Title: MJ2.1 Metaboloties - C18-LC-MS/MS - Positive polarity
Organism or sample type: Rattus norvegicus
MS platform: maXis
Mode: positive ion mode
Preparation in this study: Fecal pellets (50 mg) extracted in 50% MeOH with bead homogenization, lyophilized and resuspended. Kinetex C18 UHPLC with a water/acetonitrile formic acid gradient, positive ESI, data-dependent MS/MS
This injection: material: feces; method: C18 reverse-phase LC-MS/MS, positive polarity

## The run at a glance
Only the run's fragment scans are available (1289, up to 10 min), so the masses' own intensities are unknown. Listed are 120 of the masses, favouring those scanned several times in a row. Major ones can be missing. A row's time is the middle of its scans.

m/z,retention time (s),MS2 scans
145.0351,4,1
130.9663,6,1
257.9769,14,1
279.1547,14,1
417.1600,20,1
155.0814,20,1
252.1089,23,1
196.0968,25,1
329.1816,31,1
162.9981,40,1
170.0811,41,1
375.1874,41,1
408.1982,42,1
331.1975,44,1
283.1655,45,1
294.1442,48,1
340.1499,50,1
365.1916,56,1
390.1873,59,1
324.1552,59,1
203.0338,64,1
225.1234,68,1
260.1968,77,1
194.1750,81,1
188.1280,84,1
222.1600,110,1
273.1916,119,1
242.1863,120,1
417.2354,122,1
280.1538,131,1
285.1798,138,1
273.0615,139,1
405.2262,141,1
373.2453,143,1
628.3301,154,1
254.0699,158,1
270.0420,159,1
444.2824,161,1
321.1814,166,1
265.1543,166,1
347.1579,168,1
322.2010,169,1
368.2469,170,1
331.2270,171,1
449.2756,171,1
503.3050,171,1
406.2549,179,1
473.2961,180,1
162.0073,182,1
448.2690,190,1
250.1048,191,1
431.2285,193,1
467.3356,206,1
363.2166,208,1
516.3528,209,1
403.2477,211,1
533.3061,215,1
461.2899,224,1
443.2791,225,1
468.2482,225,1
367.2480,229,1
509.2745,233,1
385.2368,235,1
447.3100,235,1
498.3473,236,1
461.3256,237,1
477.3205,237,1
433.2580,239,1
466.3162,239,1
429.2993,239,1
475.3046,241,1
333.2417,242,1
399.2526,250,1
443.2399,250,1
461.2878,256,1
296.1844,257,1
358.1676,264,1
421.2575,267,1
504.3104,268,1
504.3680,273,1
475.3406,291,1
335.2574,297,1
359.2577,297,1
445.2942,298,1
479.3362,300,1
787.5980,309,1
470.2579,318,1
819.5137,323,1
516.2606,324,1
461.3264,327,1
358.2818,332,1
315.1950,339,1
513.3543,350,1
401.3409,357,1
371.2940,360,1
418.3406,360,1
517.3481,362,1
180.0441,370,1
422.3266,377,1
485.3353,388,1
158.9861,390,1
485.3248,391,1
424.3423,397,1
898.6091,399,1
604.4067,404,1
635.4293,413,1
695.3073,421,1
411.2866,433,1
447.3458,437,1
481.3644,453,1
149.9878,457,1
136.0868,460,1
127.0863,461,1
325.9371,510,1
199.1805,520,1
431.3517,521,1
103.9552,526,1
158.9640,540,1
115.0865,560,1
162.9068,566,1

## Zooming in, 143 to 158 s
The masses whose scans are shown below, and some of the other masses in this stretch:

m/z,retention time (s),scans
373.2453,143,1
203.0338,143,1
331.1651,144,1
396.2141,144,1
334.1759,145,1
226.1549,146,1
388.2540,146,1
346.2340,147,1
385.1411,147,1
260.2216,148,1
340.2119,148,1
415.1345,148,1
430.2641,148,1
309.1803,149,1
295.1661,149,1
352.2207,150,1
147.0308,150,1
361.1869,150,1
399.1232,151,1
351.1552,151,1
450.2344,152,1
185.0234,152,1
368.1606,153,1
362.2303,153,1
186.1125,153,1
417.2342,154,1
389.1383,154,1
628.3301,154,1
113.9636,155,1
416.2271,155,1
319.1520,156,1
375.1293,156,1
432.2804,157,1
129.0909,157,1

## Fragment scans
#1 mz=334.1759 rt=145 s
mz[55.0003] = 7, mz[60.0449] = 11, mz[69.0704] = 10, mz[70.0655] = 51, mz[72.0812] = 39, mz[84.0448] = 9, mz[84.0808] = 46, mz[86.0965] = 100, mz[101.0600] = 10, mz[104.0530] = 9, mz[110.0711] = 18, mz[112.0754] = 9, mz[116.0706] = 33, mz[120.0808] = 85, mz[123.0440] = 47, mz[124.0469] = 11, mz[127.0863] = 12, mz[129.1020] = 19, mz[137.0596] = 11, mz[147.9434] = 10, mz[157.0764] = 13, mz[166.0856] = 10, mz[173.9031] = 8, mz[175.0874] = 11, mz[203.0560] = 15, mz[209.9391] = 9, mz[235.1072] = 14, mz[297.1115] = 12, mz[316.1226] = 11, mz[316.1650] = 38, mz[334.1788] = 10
Composition C17H24N3O4+; not identified further. This ion alone may not settle the call.
Annotated peaks: 60.0449 = C2H6NO+; 69.0704 = C5H9+; 70.0655 = C4H8N+; 72.0812 = C4H10N+; 84.0448 = C4H6NO+; 84.0808 = C5H10N+; 86.0965 = C5H12N+; 101.0600 = C5H9O2+; 110.0711 = C5H8N3+; 112.0754 = C6H10NO+; 116.0706 = C5H10NO2+; 120.0808 = C8H10N+; 123.0440 = C7H7O2+; 127.0863 = C6H11N2O+; 129.1020 = C6H13N2O+; 137.0596 = C8H9O2+; 157.0764 = C10H9N2+; 166.0856 = C9H12NO2+; 175.0874 = C10H11N2O+; 235.1072 = C12H15N2O3+ loss of C5H9NO; 316.1650 = C17H22N3O3+ loss of H2O; 334.1788 = C17H24N3O4+ precursor

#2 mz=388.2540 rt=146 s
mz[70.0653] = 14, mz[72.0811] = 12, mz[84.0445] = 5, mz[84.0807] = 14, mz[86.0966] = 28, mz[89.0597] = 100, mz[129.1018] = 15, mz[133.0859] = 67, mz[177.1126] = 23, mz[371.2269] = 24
Composition C16H38NO9+; not identified further. Class: Organooxygen compounds.
Annotated peaks: 89.0597 = C4H9O2+; 133.0859 = C6H13O3+; 177.1126 = C8H17O4+; 371.2269 = C16H35O9+ loss of NH3

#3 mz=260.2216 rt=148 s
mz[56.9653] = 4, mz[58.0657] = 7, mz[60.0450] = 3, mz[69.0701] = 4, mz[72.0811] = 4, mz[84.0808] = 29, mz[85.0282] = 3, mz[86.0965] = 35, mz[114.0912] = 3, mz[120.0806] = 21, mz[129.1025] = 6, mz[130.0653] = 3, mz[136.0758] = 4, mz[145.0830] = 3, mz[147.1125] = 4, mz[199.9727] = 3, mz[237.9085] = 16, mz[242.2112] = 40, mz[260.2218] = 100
Composition C14H30NO3+; not identified further.
Annotated peaks: 58.0657 = C3H8N+; 60.0450 = C2H6NO+; 69.0701 = C5H9+; 72.0811 = C4H10N+; 84.0808 = C5H10N+; 85.0282 = C4H5O2+; 86.0965 = C5H12N+; 114.0912 = C6H12NO+; 120.0806 = C8H10N+; 242.2112 = C14H28NO2+ loss of H2O; 260.2218 = C14H30NO3+ precursor

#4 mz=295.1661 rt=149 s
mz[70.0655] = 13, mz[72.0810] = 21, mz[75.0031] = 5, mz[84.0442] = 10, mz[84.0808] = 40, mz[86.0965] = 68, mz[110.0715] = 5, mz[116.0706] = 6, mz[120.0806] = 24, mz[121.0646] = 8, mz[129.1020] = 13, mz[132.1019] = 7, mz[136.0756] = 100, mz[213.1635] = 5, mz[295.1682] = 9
H-Tyr-Ile-OH, CCC(C)C(NC(=O)C(N)Cc1ccc(O)cc1)C(=O)O or a close isomer (C15H22N2O4, [M+H]+). Class: Carboxylic acids and derivatives.
Structure candidates for C15H22N2O4 [M+H]+, most likely first: H-Tyr-Ile-OH, CCC(C)C(NC(=O)C(N)Cc1ccc(O)cc1)C(=O)O 0.08; H-Tyr-Leu-OH, CC(C)CC(NC(=O)C(N)Cc1ccc(O)cc1)C(=O)O 0.08; something else 0.84
Annotated peaks: 70.0655 = C4H8N+; 72.0810 = C4H10N+; 84.0442 = C4H6NO+; 84.0808 = C5H10N+; 86.0965 = C5H12N+; 116.0706 = C5H10NO2+; 120.0806 = C8H10N+; 121.0646 = C8H9O+; 129.1020 = C6H13N2O+; 132.1019 = C6H14NO2+; 136.0756 = C8H10NO+; 295.1682 = C15H23N2O4+ precursor

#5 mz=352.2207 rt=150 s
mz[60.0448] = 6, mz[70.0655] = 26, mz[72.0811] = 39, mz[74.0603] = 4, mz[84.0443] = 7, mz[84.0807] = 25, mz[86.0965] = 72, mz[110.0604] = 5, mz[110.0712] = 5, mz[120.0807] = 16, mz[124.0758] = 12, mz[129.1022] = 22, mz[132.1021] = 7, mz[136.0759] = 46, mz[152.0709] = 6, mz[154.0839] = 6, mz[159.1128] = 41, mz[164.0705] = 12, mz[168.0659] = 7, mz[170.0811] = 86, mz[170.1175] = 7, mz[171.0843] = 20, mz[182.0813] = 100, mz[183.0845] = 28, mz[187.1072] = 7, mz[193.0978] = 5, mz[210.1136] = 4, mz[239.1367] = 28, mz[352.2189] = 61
Tentative composition C16H31N3NaO4+. This scan alone may not settle the call.
Annotated peaks: 60.0448 = C2H6NO+; 70.0655 = C4H8N+; 72.0811 = C4H10N+; 74.0603 = C3H8NO+; 84.0443 = C4H6NO+; 84.0807 = C5H10N+; 86.0965 = C5H12N+; 110.0604 = C6H8NO+; 110.0712 = C5H8N3+; 120.0807 = C8H10N+; 124.0758 = C7H10NO+; 129.1022 = C6H13N2O+; 132.1021 = C6H14NO2+; 136.0759 = C8H10NO+; 152.0709 = C8H10NO2+; 154.0839 = C6H13NNaO2+; 159.1128 = C7H15N2O2+; 164.0705 = C9H10NO2+; 168.0659 = C8H10NO3+; 170.0811 = C8H12NO3+; 170.1175 = C9H16NO2+; 182.0813 = C9H12NO3+; 187.1072 = C8H15N2O3+; 239.1367 = C10H20N2NaO3+; 352.2189 = C16H31N3NaO4+ precursor

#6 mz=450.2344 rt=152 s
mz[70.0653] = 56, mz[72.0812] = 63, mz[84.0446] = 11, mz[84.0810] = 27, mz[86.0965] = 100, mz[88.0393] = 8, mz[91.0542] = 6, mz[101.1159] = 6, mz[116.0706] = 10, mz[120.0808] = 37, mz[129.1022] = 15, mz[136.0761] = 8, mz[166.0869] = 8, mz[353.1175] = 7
C21H32N5O6+; most likely C21H31N5O6 as [M+H]+. No structure assigned.
Annotated peaks: 70.0653 = C4H8N+; 72.0812 = C4H10N+; 84.0446 = C4H6NO+; 84.0810 = C5H10N+; 86.0965 = C5H12N+; 88.0393 = C3H6NO2+; 91.0542 = C7H7+; 116.0706 = C5H10NO2+; 120.0808 = C8H10N+; 129.1022 = C6H13N2O+; 136.0761 = C8H10NO+; 166.0869 = C9H12NO2+

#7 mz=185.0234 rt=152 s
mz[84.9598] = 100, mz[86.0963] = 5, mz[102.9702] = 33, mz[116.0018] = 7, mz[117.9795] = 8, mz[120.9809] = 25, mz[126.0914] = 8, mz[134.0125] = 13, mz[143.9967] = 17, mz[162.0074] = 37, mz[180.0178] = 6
Reads as calcium adduct ion (CaC5H9N2O3+).

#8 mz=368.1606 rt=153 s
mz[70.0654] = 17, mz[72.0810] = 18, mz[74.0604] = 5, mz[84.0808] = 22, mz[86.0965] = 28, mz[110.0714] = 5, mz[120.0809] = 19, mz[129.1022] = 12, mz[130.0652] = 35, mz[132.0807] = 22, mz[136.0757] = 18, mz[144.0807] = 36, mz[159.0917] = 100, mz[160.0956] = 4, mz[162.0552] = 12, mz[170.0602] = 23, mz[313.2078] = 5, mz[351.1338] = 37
Tentatively Tryptophyltyrosine, NC(Cc1c[nH]c2ccccc12)C(=O)NC(Cc1ccc(O)cc1)C(=O)O or a related isomer (C20H21N3O4, [M+H]+). Class: Carboxylic acids and derivatives.
Annotated peaks: 70.0654 = C4H8N+; 72.0810 = C4H10N+; 74.0604 = C3H8NO+; 84.0808 = C5H10N+; 86.0965 = C5H12N+; 110.0714 = C5H8N3+; 120.0809 = C8H10N+; 129.1022 = C6H13N2O+; 130.0652 = C9H8N+; 132.0807 = C9H10N+; 136.0757 = C8H10NO+; 144.0807 = C10H10N+; 159.0917 = C10H11N2+; 162.0552 = C9H8NO2+; 170.0602 = C11H8NO+; 351.1338 = C20H19N2O4+ loss of NH3

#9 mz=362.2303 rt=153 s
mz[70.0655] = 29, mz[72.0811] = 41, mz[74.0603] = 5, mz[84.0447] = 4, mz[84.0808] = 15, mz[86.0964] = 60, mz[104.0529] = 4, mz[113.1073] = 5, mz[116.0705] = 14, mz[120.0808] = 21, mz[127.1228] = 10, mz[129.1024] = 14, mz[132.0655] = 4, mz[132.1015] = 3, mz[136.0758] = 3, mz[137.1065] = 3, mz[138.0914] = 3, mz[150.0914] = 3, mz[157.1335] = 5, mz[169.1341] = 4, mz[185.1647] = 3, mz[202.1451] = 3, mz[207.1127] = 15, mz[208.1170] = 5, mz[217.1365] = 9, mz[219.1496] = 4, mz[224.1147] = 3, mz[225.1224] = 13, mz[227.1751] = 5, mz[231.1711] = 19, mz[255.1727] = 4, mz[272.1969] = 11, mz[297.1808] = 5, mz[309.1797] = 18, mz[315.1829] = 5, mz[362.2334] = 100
Small ions: 169.1341 C9H17N2O+, 157.1335 C8H17N2O+, 150.0914 C9H12NO+, 136.0758 C8H10NO+, 132.0655 C5H10NO3+, 129.1024 C6H13N2O+, 127.1228 C7H15N2+, 120.0808 C8H10N+, 116.0705 C5H10NO2+, 113.1073 C6H13N2+, 86.0964 C5H12N+, 84.0808 C5H10N+, 84.0447 C4H6NO+, 74.0603 C3H8NO+, 72.0811 C4H10N+, 70.0655 C4H8N+. Commonly read as 120.0808 (phenylalanine immonium), 86.0964 (leucine or isoleucine immonium), 84.0808 (lysine or pipecolate immonium), though other structures fit. Formula: undetermined. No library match.

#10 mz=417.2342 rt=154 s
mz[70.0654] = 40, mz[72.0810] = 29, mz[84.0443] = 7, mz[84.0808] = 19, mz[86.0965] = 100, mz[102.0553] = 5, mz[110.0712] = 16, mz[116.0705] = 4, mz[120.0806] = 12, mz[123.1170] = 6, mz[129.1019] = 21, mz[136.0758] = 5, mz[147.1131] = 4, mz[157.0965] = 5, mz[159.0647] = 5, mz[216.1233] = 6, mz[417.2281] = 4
Tentative composition C18H33N4O7+.
Annotated peaks: 70.0654 = C4H8N+; 72.0810 = C4H10N+; 84.0443 = C4H6NO+; 84.0808 = C5H10N+; 86.0965 = C5H12N+; 102.0553 = C4H8NO2+; 110.0712 = C5H8N3+; 116.0705 = C5H10NO2+; 120.0806 = C8H10N+; 123.1170 = C9H15+; 129.1019 = C6H13N2O+; 136.0758 = C8H10NO+; 147.1131 = C6H15N2O2+; 157.0965 = C7H13N2O2+; 159.0647 = C7H11O4+; 216.1233 = C10H18NO4+

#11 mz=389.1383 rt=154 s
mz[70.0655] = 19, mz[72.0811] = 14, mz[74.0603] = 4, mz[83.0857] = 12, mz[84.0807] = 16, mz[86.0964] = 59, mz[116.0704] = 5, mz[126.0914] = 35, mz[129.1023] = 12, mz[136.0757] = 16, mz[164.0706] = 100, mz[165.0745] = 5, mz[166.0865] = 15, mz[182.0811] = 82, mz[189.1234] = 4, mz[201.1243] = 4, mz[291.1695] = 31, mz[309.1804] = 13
Small ions: 136.0757 C8H10NO+, 129.1023 C6H13N2O+, 126.0914 C7H12NO+, 86.0964 C5H12N+, 84.0807 C5H10N+, 83.0857 C6H11+, 72.0811 C4H10N+, 70.0655 C4H8N+. Commonly read as 136.0757 (tyrosine immonium), 86.0964 (leucine or isoleucine immonium), 84.0807 (lysine or pipecolate immonium), though other structures fit. Candidate ion formulas, none certain: C16H25N2O7S+ 0.19; C17H21N6O3S+ 0.11. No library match.

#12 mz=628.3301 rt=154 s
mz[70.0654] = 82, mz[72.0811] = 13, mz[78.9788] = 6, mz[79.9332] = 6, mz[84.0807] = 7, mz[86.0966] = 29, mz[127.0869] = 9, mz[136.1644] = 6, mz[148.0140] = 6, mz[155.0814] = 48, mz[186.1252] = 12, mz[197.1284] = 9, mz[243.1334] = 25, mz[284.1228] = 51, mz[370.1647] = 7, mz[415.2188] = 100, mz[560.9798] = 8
C27H46N7O10+; most likely C27H45N7O10 as [M+H]+. No structure assigned. Class: Carboxylic acids and derivatives.
Annotated peaks: 70.0654 = C4H8N+; 72.0811 = C4H10N+; 84.0807 = C5H10N+; 86.0966 = C5H12N+; 127.0869 = C6H11N2O+; 155.0814 = C7H11N2O2+; 197.1284 = C10H17N2O2+; 243.1334 = C11H19N2O4+; 415.2188 = C18H31N4O7+

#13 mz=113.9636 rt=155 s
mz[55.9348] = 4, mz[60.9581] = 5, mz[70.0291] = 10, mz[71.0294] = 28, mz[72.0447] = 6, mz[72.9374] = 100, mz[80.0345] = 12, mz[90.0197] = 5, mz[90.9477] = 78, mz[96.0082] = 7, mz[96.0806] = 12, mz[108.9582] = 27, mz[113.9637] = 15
Reads as iron adduct ion (FeC2H4NO+).

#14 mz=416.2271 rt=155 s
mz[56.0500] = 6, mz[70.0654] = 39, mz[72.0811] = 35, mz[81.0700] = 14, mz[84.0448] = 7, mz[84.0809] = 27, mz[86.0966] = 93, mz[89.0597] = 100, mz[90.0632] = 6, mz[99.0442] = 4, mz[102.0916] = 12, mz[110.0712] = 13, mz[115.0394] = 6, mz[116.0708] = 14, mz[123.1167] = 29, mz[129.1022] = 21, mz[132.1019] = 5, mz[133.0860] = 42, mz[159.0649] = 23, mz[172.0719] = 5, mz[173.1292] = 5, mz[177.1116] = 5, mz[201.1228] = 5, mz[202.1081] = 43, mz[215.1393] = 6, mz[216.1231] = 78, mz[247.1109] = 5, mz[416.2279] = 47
C20H34NO8+; most likely C20H33NO8 as [M+H]+. No structure assigned. This scan alone may not settle the call.
Annotated peaks: 56.0500 = C3H6N+; 70.0654 = C4H8N+; 72.0811 = C4H10N+; 81.0700 = C6H9+; 84.0448 = C4H6NO+; 84.0809 = C5H10N+; 86.0966 = C5H12N+; 89.0597 = C4H9O2+; 99.0442 = C5H7O2+; 102.0916 = C5H12NO+; 115.0394 = C5H7O3+; 116.0708 = C5H10NO2+; 123.1167 = C9H15+; 132.1019 = C6H14NO2+; 133.0860 = C6H13O3+; 159.0649 = C7H11O4+; 177.1116 = C8H17O4+; 202.1081 = C9H16NO4+; 216.1231 = C10H18NO4+; 416.2279 = C20H34NO8+ precursor

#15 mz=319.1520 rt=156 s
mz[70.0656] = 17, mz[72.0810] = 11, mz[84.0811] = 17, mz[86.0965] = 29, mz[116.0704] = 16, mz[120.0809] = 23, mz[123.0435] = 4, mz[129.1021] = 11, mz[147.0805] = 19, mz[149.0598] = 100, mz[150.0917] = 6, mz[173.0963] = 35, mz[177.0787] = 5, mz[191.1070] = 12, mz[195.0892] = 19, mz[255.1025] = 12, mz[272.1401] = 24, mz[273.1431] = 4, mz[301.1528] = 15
Small ions: 150.0917 C9H12NO+, 120.0809 C8H10N+, 116.0704 C5H10NO2+, 86.0965 C5H12N+, 84.0811 C5H10N+, 72.0810 C4H10N+, 70.0656 C4H8N+. Commonly read as 120.0809 (phenylalanine immonium), 86.0965 (leucine or isoleucine immonium), 84.0811 (lysine or pipecolate immonium), though other structures fit. Formula: undetermined. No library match.

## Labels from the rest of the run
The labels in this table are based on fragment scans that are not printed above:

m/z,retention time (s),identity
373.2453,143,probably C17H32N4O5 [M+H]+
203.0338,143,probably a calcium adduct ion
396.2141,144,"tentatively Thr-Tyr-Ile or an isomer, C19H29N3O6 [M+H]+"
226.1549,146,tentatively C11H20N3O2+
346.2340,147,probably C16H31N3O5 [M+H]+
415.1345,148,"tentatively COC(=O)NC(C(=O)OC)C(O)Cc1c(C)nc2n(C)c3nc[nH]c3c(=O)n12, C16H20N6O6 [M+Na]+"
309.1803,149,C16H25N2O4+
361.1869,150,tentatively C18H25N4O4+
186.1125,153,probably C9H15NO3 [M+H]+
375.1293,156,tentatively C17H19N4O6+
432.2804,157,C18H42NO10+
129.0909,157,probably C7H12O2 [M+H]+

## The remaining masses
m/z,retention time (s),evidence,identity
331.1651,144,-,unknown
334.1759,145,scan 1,probably C17H24N3O4+
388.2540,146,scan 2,C16H38NO9+
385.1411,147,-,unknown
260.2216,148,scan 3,C14H30NO3+
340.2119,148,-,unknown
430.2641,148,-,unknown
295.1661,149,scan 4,"H-Tyr-Ile-OH or an isomer, C15H22N2O4 [M+H]+"
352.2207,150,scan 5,tentatively C16H31N3NaO4+
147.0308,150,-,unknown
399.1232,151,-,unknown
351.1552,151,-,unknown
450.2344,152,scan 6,probably C21H31N5O6 [M+H]+
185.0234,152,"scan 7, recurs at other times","probably a calcium adduct ion (perhaps background, or a peak's tail)"
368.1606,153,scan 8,"tentatively Tryptophyltyrosine or an isomer, C20H21N3O4 [M+H]+"
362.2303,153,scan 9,unknown
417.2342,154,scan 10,tentatively C18H33N4O7+
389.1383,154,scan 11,unknown
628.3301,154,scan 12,probably C27H45N7O10 [M+H]+
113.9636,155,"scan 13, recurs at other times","probably an iron adduct ion (perhaps background, or a peak's tail)"
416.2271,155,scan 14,probably C20H33NO8 [M+H]+
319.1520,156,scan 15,unknown